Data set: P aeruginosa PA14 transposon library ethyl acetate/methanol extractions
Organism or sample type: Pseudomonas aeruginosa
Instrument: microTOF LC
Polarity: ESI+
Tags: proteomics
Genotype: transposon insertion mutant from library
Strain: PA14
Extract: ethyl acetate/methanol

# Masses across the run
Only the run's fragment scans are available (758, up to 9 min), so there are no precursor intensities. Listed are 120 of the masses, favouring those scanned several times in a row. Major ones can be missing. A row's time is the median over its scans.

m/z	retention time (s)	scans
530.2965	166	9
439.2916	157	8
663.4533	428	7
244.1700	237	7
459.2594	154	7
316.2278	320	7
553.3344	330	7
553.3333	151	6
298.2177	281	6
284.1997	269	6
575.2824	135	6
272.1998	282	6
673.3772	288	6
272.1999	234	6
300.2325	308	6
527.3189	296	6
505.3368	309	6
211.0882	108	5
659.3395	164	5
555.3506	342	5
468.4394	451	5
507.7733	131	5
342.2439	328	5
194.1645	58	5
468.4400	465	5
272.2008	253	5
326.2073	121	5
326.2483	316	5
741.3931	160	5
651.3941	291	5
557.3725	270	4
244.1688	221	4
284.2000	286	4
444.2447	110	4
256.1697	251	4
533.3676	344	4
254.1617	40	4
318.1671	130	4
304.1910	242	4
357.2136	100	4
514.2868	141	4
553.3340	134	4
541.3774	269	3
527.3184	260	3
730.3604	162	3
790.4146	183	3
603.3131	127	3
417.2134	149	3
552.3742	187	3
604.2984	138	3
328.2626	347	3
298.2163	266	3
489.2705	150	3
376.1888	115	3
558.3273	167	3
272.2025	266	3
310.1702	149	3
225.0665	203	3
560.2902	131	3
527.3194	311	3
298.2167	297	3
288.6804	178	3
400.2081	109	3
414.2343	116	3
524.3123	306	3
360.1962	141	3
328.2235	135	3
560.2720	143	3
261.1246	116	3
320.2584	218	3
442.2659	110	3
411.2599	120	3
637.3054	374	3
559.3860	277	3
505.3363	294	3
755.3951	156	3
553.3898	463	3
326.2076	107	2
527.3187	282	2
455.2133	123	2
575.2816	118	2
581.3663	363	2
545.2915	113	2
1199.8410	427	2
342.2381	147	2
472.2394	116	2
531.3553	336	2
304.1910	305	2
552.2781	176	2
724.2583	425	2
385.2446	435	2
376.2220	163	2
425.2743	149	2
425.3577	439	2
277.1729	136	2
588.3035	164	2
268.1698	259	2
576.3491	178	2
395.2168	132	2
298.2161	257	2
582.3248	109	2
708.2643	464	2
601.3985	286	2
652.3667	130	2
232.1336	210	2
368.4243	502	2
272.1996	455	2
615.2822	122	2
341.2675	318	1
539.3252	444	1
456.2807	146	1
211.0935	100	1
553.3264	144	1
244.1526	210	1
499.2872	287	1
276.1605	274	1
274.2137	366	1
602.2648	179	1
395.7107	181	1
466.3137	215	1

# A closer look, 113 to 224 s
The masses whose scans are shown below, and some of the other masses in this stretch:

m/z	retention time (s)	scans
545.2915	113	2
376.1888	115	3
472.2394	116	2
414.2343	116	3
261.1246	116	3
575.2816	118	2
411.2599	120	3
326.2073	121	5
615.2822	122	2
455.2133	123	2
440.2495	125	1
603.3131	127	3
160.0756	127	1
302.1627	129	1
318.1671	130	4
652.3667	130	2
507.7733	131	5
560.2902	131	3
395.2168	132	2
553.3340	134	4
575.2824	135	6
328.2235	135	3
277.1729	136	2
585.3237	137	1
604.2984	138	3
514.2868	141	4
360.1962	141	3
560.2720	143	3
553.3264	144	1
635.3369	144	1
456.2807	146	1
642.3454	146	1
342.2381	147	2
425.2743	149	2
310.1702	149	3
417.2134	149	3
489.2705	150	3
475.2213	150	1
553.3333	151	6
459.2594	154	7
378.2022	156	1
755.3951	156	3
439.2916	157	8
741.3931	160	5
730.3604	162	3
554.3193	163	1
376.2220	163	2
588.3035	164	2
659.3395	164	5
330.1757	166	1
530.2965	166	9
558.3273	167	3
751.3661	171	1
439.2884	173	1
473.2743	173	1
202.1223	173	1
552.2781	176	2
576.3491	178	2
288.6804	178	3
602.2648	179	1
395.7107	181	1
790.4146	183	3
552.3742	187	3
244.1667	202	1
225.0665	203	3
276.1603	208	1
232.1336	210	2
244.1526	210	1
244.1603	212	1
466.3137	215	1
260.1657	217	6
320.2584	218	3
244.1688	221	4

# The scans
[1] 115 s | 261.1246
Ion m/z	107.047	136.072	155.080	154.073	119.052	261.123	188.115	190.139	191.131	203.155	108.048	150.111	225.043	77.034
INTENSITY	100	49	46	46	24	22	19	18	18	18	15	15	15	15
Tentatively cyclo(tyrosyl-prolyl), O=C1NC(Cc2ccc(O)cc2)C(=O)N2CCCC12 or a related isomer (C14H16N2O3, [M+H]+).

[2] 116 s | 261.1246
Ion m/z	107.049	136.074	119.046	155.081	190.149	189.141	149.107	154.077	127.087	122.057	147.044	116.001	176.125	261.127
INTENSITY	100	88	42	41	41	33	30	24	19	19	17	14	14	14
Tentatively cyclo(tyrosyl-prolyl), O=C1NC(Cc2ccc(O)cc2)C(=O)N2CCCC12 or a related isomer (C14H16N2O3, [M+H]+).
Annotated peaks: 107.049: C7H7O+; 119.046: C3H7N2O3+; 127.087: C6H11N2O+; 136.074: C8H10NO+; 147.044: C9H7O2+; 149.107: C9H13N2+; 155.081: C7H11N2O2+; 189.141: C12H17N2+ loss of C2O3

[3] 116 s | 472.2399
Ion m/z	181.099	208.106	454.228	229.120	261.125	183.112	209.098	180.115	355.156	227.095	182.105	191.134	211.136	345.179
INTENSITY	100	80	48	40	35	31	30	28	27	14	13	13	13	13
Likely formula C20H33N5O8 ([M+H]+, ion C20H34N5O8+). This scan alone may not settle the call.
Annotated peaks: 181.099: C9H13N2O2+; 183.112: C9H15N2O2+; 209.098: C15H13O+; 227.095: C12H11N4O+; 454.228: C20H32N5O7+ loss of H2O

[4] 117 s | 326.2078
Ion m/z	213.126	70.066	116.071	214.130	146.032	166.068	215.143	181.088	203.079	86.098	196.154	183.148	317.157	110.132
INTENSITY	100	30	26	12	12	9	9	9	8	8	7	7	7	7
Tentatively Ile-Pro-Pro, CCC(C)C(N)C(=O)N1CCCC1C(=O)N1CCCC1C(=O)O or a related isomer (C16H27N3O4, [M+H]+). Likely class: Polypeptides.
Possible structures for C16H27N3O4 [M+H]+ (probability): 33% Ile-Pro-Pro, CCC(C)C(N)C(=O)N1CCCC1C(=O)N1CCCC1C(=O)O; 30% Leu-Pro-Pro, CC(C)CC(N)C(=O)N1CCCC1C(=O)N1CCCC1C(=O)O; 37% none of these
Annotated peaks: 70.066: C4H8N+; 86.098: C5H12N+; 116.071: C5H10NO2+; 181.088: C10H13O3+; 183.148: C10H19N2O+; 215.143: C15H19O+

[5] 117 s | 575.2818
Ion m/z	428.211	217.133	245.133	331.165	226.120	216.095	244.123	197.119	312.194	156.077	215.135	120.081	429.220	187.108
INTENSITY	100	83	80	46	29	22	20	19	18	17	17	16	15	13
Tentatively NC(=O)CCC(NC(=O)C1CCCN1C(=O)C1CCCN1C(=O)C(N)Cc1ccccc1)C(=O)NC(CO)C(=O)O or a related isomer (C27H38N6O8, [M+H]+). This scan alone may not settle the call.
Annotated peaks: 120.081: C8H10N+; 156.077: C6H10N3O2+; 187.108: C8H15N2O3+; 217.133: C13H17N2O+; 226.120: C10H16N3O3+; 244.123: C5H18N5O6+

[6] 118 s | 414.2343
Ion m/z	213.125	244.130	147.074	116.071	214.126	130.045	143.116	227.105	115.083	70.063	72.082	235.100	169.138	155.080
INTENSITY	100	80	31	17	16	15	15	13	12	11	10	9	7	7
Tentative composition C18H32N5O6+. This scan alone may not settle the call.
Annotated peaks: 72.082: C4H10N+; 116.071: C5H10NO2+; 213.125: C10H17N2O3+; 227.105: C15H15O2+; 244.130: C10H18N3O4+

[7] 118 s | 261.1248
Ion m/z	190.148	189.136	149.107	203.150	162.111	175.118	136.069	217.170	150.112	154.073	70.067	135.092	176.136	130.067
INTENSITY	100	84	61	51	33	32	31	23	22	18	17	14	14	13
Tentative composition C14H17N2O3+. This scan alone may not settle the call. Some main peaks are unassigned, so the spectrum may be mixed.

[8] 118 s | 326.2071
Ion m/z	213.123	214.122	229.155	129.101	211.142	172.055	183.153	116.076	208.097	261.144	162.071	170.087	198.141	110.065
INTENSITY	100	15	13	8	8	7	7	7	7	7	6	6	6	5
Likely formula C16H27N3O4 ([M+H]+, ion C16H28N3O4+).
Possible structures for C16H27N3O4 [M+H]+ (probability): 43% Ile-Pro-Pro, CCC(C)C(N)C(=O)N1CCCC1C(=O)N1CCCC1C(=O)O; 16% Leu-Pro-Pro, CC(C)CC(N)C(=O)N1CCCC1C(=O)N1CCCC1C(=O)O; 41% none of these
Annotated peaks: 129.101: C6H13N2O+; 208.097: C11H14NO3+; 211.142: C11H19N2O2+; 213.123: C10H17N2O3+; 214.122: C14H16NO+; 229.155: C11H21N2O3+ loss of C5H7NO

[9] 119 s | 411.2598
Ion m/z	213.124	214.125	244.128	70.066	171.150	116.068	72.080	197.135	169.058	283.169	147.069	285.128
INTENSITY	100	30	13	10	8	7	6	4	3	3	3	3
Tentatively CC(C)C(N)C(=O)NC(C(=O)N1CCCC1C(=O)N1CCCC1C(=O)O)C(C)C or a related isomer (C20H34N4O5, [M+H]+). This scan alone may not settle the call.
Annotated peaks: 70.066: C4H8N+; 72.080: C4H10N+; 171.150: C9H19N2O+; 213.124: C10H17N2O3+; 244.128: C10H18N3O4+

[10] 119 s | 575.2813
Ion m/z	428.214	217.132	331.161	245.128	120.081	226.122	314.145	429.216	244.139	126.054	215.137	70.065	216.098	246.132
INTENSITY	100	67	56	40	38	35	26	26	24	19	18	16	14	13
Tentative composition C27H39N6O8+.
Possible structures for C27H38N6O8 [M+H]+ (probability): 21% NC(=O)CCC(NC(=O)C1CCCN1C(=O)C1CCCN1C(=O)C(N)Cc1ccccc1)C(=O)NC(CO)C(=O)O; 79% none of these
Annotated peaks: 70.065: C4H8N+; 120.081: C8H10N+; 126.054: C6H8NO2+; 216.098: C8H14N3O4+; 226.122: C15H16NO+; 244.139: C9H18N5O3+; 245.128: C14H17N2O2+; 314.145: C12H20N5O5+

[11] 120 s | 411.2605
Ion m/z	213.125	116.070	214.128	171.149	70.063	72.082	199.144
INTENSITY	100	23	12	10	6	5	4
[M+H]+ of C20H34N4O5; probably CC(C)C(N)C(=O)NC(C(=O)N1CCCC1C(=O)N1CCCC1C(=O)O)C(C)C or a near isomer.
Annotated peaks: 72.082: C4H10N+; 116.070: C5H10NO2+; 171.149: C9H19N2O+; 213.125: C10H17N2O3+

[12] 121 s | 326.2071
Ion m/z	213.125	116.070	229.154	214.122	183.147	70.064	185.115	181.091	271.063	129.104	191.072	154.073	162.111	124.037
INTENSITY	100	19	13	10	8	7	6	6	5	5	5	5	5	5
Likely formula C16H27N3O4 ([M+H]+, ion C16H28N3O4+).
Possible structures for C16H27N3O4 [M+H]+ (probability): 34% Ile-Pro-Pro, CCC(C)C(N)C(=O)N1CCCC1C(=O)N1CCCC1C(=O)O; 32% Leu-Pro-Pro, CC(C)CC(N)C(=O)N1CCCC1C(=O)N1CCCC1C(=O)O; 34% none of these
Annotated peaks: 70.064: C4H8N+; 116.070: C5H10NO2+; 129.104: C6H13N2O+; 162.111: C7H16NO3+; 183.147: C10H19N2O+; 213.125: C10H17N2O3+; 214.122: C14H16NO+; 229.154: C11H21N2O3+ loss of C5H7NO

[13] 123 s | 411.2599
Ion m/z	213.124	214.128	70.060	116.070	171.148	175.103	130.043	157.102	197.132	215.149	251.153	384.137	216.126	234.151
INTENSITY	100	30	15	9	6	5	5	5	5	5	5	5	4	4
Tentatively CC(C)C(N)C(=O)NC(C(=O)N1CCCC1C(=O)N1CCCC1C(=O)O)C(C)C or a related isomer (C20H34N4O5, [M+H]+). This scan alone may not settle the call.
Annotated peaks: 116.070: C5H10NO2+; 157.102: C12H13+; 171.148: C9H19N2O+; 197.132: C15H17+; 213.124: C10H17N2O3+; 215.149: C9H19N4O2+; 234.151: C14H20NO2+

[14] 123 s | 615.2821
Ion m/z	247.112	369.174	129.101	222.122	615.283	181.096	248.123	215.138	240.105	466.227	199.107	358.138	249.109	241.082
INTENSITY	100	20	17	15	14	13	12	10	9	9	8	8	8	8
Likely formula C26H42N6O9S ([M+H]+, ion C26H43N6O9S+). Likely class: Polypeptides. This scan alone may not settle the call.
Possible structures for C26H42N6O9S [M+H]+ (probability): 19% CSCCC(NC(=O)C1CCCN1C(=O)C(CCC(=O)O)NC(=O)C(CCCCN)NC(=O)C1CCC(=O)N1)C(=O)O (in silico); 81% none of these
Annotated peaks: 199.107: C9H15N2O3+; 215.138: C10H19N2O3+; 615.283: C26H43N6O9S+ (precursor)

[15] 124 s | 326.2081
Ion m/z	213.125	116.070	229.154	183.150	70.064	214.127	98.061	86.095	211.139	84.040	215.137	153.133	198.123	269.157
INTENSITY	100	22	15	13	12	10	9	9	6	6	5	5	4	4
Tentatively Ile-Pro-Pro, CCC(C)C(N)C(=O)N1CCCC1C(=O)N1CCCC1C(=O)O or a related isomer (C16H27N3O4, [M+H]+). Likely class: Polypeptides.
Possible structures for C16H27N3O4 [M+H]+ (probability): 37% Ile-Pro-Pro, CCC(C)C(N)C(=O)N1CCCC1C(=O)N1CCCC1C(=O)O; 30% Leu-Pro-Pro, CC(C)CC(N)C(=O)N1CCCC1C(=O)N1CCCC1C(=O)O; 33% none of these
Annotated peaks: 70.064: C4H8N+; 86.095: C5H12N+; 98.061: C5H8NO+; 116.070: C5H10NO2+; 183.150: C10H19N2O+; 198.123: C9H16N3O2+; 213.125: C10H17N2O3+; 215.137: C10H19N2O3+; 229.154: C11H21N2O3+ loss of C5H7NO

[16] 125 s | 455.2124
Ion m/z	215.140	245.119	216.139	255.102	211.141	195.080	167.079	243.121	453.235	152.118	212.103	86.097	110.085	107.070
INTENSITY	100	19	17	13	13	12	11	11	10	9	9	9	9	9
Likely formula C20H30N4O8 ([M+H]+, ion C20H31N4O8+). This scan alone may not settle the call.
Possible structures for C20H30N4O8 [M+H]+ (probability): 13% CC(C)C(NC(=O)C1CCCN1C(=O)C(CCC(=O)O)NC(=O)C1CCC(=O)N1)C(=O)O (in silico); 87% none of these
Annotated peaks: 86.097: C5H12N+; 107.070: C4H11O3+; 152.118: C8H14N3+; 195.080: C14H11O+; 211.141: C6H19N4O4+; 212.103: C9H14N3O3+; 216.139: C14H18NO+; 245.119: C15H17O3+

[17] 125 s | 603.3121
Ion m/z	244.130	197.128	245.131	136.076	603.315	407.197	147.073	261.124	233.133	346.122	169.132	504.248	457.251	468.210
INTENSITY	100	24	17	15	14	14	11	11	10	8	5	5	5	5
Tentative composition C29H43N6O8+. This scan alone may not settle the call.
Possible structures for C29H42N6O8 [M+H]+ (probability): 24% CC(C)C(N)C(=O)N1CCCC1C(=O)NC(Cc1ccc(O)cc1)C(=O)N1CCCC1C(=O)NC(CCC(N)=O)C(=O)O; 3% CC(C)C(NC(=O)C1CCCN1)C(=O)NC(Cc1ccc(O)cc1)C(=O)NC(CCC(N)=O)C(=O)N1CCCC1C(=O)O (in silico); 73% none of these
Annotated peaks: 136.076: C8H10NO+; 197.128: C10H17N2O2+; 233.133: C18H17+; 261.124: C14H17N2O3+; 346.122: C13H20N3O8+; 504.248: C24H34N5O7+ loss of C5H9NO; 603.315: C29H43N6O8+ (precursor)

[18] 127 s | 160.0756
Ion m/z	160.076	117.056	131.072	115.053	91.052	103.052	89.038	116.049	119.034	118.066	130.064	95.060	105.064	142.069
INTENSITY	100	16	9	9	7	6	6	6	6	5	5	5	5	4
Likely formula C10H9NO ([M+H]+, ion C10H10NO+).
Possible structures for C10H9NO [M+H]+ (probability): 13% 1-methyl-2-quinolinone, Cn1c(=O)ccc2ccccc21; 5% 1-Methyl-1H-indole-3-carbaldehyde, Cn1cc(C=O)c2ccccc21; 82% none of these
Annotated peaks: 89.038: C7H5+ loss of C3H5NO; 115.053: C9H7+ loss of CH3NO; 116.049: C8H6N+ loss of C2H4O; 118.066: C8H8N+ loss of C2H2O; 130.064: C9H8N+ loss of CH2O; 160.076: C10H10NO+ (precursor)

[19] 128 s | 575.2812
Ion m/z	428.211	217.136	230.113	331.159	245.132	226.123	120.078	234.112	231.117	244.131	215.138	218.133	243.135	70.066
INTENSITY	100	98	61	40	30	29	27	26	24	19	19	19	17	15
Tentatively NC(=O)CCC(NC(=O)C1CCCN1C(=O)C1CCCN1C(=O)C(N)Cc1ccccc1)C(=O)NC(CO)C(=O)O or a related isomer (C27H38N6O8, [M+H]+). Likely class: Polypeptides. This scan alone may not settle the call.
Annotated peaks: 70.066: C4H8N+; 215.138: C10H19N2O3+; 217.136: C13H17N2O+; 226.123: C15H16NO+; 230.113: C9H16N3O4+; 234.112: C13H16NO3+; 245.132: C19H17+

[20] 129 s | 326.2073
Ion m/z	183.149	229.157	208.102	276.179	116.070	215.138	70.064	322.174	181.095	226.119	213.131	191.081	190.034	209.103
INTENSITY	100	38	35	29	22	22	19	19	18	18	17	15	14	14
Likely formula C16H27N3O4 ([M+H]+, ion C16H28N3O4+). This scan alone may not settle the call.
Possible structures for C16H27N3O4 [M+H]+ (probability): 22% Ile-Pro-Pro, CCC(C)C(N)C(=O)N1CCCC1C(=O)N1CCCC1C(=O)O; 18% Leu-Pro-Pro, CC(C)CC(N)C(=O)N1CCCC1C(=O)N1CCCC1C(=O)O; 5% Pro-Ile-Pro, CCC(C)C(NC(=O)C1CCCN1)C(=O)N1CCCC1C(=O)O; 4% Pro-Leu-Pro, CC(C)CC(NC(=O)C1CCCN1)C(=O)N1CCCC1C(=O)O; 51% none of these
Annotated peaks: 70.064: C4H8N+; 116.070: C5H10NO2+; 183.149: C10H19N2O+; 215.138: C10H19N2O3+; 226.119: C10H16N3O3+

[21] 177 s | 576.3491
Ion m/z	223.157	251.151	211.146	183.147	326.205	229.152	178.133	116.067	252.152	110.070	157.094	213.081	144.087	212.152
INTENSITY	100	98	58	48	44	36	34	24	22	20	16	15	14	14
Likely formula C28H45N7O6 ([M+H]+, ion C28H46N7O6+). This scan alone may not settle the call.
Annotated peaks: 110.070: C5H8N3+; 178.133: C10H16N3+

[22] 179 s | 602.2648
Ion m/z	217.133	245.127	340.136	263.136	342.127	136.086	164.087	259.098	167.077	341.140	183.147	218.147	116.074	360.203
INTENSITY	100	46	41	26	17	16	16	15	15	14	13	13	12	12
Likely formula C29H39N5O7S ([M+H]+, ion C29H40N5O7S+). This scan alone may not settle the call.
Possible structures for C29H39N5O7S [M+H]+ (probability): 18% CSCCC(NC(=O)C1CCC(=O)N1)C(=O)N1CCCC1C(=O)NC(Cc1ccccc1)C(=O)N1CCCC1C(=O)O (in silico); 82% none of these
Annotated peaks: 136.086: C7H10N3+; 217.133: C13H17N2O+

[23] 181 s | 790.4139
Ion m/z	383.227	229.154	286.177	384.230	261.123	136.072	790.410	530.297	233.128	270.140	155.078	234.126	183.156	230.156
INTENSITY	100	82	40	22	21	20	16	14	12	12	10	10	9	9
Tentatively CCC(C)C(NC(=O)C1CCCN1C(=O)CNC(=O)C1CCCN1C(=O)C(Cc1ccccc1)NC(=O)C1CCCN1C(=O)C(N)Cc1ccc(O)cc1)C(=O)O or a related isomer (C41H55N7O9, [M+H]+).
Annotated peaks: 136.072: C3H10N3O3+; 229.154: C11H21N2O3+; 233.128: C13H17N2O2+; 261.123: C14H17N2O3+; 270.140: C7H20N5O6+; 790.410: C41H56N7O9+ (precursor)

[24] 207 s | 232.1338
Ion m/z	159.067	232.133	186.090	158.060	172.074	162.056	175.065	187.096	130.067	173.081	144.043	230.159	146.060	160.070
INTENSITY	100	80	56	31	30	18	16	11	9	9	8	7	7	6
Tentatively 1-hydroxy-2-pentylquinolin-4-one, CCCCCc1cc(=O)c2ccccc2n1O (C14H17NO2, [M+H]+). Likely class: Quinolines and derivatives.
Possible structures for C14H17NO2 [M+H]+ (probability): 57% 1-hydroxy-2-pentylquinolin-4-one, CCCCCc1cc(=O)c2ccccc2n1O; 43% none of these
Annotated peaks: 144.043: C9H6NO+ loss of C5H12O; 146.060: C9H8NO+ loss of C5H10O; 158.060: C10H8NO+ loss of C4H10O; 162.056: C9H8NO2+ loss of C5H10; 172.074: C11H10NO+ loss of C3H8O; 186.090: C12H12NO+ loss of C2H6O; 232.133: C14H18NO2+ (precursor)

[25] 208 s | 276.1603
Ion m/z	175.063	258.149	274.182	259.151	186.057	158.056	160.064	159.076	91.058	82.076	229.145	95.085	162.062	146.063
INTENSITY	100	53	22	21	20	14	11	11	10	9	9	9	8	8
Tentative composition C16H22NO3+.
Annotated peaks: 95.085: C7H11+; 258.149: C16H20NO2+ loss of H2O

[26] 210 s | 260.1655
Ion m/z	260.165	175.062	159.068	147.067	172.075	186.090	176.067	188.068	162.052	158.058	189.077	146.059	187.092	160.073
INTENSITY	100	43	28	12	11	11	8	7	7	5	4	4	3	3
Likely calcium adduct ion: CaC15H26N+.

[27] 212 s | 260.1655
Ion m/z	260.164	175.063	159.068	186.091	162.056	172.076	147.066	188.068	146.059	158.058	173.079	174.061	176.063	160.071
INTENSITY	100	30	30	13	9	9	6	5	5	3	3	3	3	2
Likely calcium adduct ion: CaC15H26N+.

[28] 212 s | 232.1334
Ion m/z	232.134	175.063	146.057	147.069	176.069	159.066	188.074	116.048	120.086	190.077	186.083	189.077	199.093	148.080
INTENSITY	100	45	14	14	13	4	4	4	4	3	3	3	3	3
Likely formula C14H17NO2 ([M+H]+, ion C14H18NO2+). Likely class: Quinolines and derivatives.
Possible structures for C14H17NO2 [M+H]+ (probability): 14% 3-hydroxy-2-pentyl-1H-quinolin-4-one, CCCCCc1nc2ccccc2c(O)c1O (in silico); 86% none of these
Annotated peaks: 116.048: C8H6N+; 176.069: C10H10NO2+ loss of C4H8; 232.134: C14H18NO2+ (precursor)

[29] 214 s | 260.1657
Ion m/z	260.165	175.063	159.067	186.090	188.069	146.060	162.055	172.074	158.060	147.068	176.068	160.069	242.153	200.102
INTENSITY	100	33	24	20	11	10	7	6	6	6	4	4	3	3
Likely calcium adduct ion: CaC15H26N+.

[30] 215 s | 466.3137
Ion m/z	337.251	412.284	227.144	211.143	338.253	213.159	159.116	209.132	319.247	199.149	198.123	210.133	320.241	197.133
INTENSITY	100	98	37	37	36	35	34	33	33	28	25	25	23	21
[M+H]+ of C26H43NO6, probably glycocholic acid, CC(CCC(=O)NCC(=O)O)C1CCC2C3C(O)CC4CC(O)CCC4(C)C3CC(O)C12C. Likely class: Steroids and steroid derivatives.
Possible structures for C26H43NO6 [M+H]+ (probability): 82% glycocholic acid, CC(CCC(=O)NCC(=O)O)C1CCC2C3C(O)CC4CC(O)CCC4(C)C3CC(O)C12C; 18% none of these
Annotated peaks: 159.116: C12H15+; 197.133: C15H17+; 199.149: C15H19+; 209.132: C16H17+; 210.133: C8H20NO5+; 227.144: C16H19O+; 319.247: C17H35O5+; 337.251: C24H33O+; 412.284: C26H38NO3+ loss of 3 H2O

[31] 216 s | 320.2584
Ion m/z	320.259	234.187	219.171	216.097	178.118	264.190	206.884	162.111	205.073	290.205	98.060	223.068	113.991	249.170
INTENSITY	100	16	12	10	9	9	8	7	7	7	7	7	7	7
Tentative composition C20H34NO2+.

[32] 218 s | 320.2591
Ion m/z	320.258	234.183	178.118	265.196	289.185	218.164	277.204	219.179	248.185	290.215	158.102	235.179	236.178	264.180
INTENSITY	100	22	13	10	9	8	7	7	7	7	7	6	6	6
Tentative composition C20H34NO2+.

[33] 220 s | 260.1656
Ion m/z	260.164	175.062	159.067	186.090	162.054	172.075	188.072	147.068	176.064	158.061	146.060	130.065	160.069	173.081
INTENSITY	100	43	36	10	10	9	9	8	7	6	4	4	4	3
Likely calcium adduct ion: CaC15H26N+.

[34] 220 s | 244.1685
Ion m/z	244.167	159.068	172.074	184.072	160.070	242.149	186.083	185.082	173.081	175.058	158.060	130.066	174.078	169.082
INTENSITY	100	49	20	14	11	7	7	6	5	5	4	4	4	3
Tentative composition C16H22NO+. This scan alone may not settle the call.
Annotated peaks: 130.066: C9H8N+; 158.060: C10H8NO+ loss of C6H14; 172.074: C11H10NO+ loss of C5H12; 244.167: C16H22NO+ (precursor)

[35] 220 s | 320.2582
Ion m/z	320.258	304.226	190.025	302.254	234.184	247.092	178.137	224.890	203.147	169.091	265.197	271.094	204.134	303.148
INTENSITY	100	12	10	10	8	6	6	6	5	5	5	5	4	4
Tentative composition C20H34NO2+. This scan alone may not settle the call.

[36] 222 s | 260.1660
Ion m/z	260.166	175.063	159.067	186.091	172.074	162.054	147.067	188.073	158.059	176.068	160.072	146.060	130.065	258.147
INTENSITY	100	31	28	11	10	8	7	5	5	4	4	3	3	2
Likely calcium adduct ion: CaC15H26N+.

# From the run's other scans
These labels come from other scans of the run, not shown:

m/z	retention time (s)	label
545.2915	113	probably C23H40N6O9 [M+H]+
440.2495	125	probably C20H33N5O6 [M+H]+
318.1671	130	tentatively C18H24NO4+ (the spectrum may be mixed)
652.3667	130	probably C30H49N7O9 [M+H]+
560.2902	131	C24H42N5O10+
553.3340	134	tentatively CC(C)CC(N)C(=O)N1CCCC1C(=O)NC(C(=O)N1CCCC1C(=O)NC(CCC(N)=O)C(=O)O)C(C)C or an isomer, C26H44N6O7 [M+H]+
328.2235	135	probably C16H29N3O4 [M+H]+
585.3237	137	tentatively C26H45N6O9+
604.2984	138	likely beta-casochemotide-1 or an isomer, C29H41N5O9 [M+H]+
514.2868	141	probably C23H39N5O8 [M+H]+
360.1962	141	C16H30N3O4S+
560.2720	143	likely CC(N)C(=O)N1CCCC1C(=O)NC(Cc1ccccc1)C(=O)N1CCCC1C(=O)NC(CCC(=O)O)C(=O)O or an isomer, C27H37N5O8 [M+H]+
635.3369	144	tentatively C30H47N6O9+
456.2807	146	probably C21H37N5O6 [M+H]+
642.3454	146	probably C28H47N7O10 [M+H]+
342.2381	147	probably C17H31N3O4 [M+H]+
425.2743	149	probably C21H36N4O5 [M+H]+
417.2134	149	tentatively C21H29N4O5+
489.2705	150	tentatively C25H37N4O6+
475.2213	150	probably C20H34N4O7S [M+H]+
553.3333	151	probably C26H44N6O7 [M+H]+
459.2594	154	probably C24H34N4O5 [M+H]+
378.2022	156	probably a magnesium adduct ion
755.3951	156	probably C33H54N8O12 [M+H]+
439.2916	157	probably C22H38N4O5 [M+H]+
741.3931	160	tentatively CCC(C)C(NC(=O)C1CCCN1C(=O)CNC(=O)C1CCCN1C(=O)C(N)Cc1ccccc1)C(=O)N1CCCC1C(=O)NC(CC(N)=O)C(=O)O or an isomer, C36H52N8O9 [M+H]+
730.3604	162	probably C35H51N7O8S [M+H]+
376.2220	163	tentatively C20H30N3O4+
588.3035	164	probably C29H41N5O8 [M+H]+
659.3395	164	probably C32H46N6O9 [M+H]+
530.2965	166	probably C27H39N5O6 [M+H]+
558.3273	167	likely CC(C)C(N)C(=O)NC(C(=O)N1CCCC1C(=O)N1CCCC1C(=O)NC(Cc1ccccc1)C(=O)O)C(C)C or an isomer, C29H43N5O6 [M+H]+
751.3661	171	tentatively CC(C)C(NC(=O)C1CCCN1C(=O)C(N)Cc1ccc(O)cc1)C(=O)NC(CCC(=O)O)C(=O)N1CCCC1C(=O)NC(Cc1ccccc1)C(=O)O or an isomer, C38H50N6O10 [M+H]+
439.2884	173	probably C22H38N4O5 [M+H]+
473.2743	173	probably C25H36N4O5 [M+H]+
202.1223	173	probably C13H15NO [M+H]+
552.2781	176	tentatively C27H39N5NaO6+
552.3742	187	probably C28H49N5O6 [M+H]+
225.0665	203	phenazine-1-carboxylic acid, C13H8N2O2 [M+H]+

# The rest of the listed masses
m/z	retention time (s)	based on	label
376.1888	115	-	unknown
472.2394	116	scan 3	probably C20H33N5O8 [M+H]+
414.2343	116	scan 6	tentatively C18H32N5O6+
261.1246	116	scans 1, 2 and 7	tentatively cyclo(tyrosyl-prolyl) or an isomer, C14H16N2O3 [M+H]+
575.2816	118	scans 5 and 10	tentatively NC(=O)CCC(NC(=O)C1CCCN1C(=O)C1CCCN1C(=O)C(N)Cc1ccccc1)C(=O)NC(CO)C(=O)O or an isomer, C27H38N6O8 [M+H]+
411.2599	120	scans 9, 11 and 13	likely CC(C)C(N)C(=O)NC(C(=O)N1CCCC1C(=O)N1CCCC1C(=O)O)C(C)C or an isomer, C20H34N4O5 [M+H]+
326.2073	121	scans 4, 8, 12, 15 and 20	tentatively Ile-Pro-Pro or an isomer, C16H27N3O4 [M+H]+
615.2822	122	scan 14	probably C26H42N6O9S [M+H]+
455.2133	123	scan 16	probably C20H30N4O8 [M+H]+
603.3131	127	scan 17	tentatively C29H43N6O8+
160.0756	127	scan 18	probably C10H9NO [M+H]+
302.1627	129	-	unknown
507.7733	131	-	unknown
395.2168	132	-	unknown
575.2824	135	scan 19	tentatively NC(=O)CCC(NC(=O)C1CCCN1C(=O)C1CCCN1C(=O)C(N)Cc1ccccc1)C(=O)NC(CO)C(=O)O or an isomer, C27H38N6O8 [M+H]+
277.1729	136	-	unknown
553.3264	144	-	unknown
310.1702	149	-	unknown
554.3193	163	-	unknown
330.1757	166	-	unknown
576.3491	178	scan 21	probably C28H45N7O6 [M+H]+
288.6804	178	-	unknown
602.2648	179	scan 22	probably C29H39N5O7S [M+H]+
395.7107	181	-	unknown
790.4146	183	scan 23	tentatively CCC(C)C(NC(=O)C1CCCN1C(=O)CNC(=O)C1CCCN1C(=O)C(Cc1ccccc1)NC(=O)C1CCCN1C(=O)C(N)Cc1ccc(O)cc1)C(=O)O or an isomer, C41H55N7O9 [M+H]+
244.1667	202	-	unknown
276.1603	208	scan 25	tentatively C16H22NO3+
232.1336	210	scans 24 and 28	tentatively 1-hydroxy-2-pentylquinolin-4-one, C14H17NO2 [M+H]+
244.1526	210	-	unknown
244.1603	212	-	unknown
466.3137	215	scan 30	likely glycocholic acid, C26H43NO6 [M+H]+
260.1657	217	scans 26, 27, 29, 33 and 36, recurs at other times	probably a calcium adduct ion (perhaps background, or a peak's tail)
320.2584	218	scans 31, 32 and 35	tentatively C20H34NO2+
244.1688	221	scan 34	tentatively C16H22NO+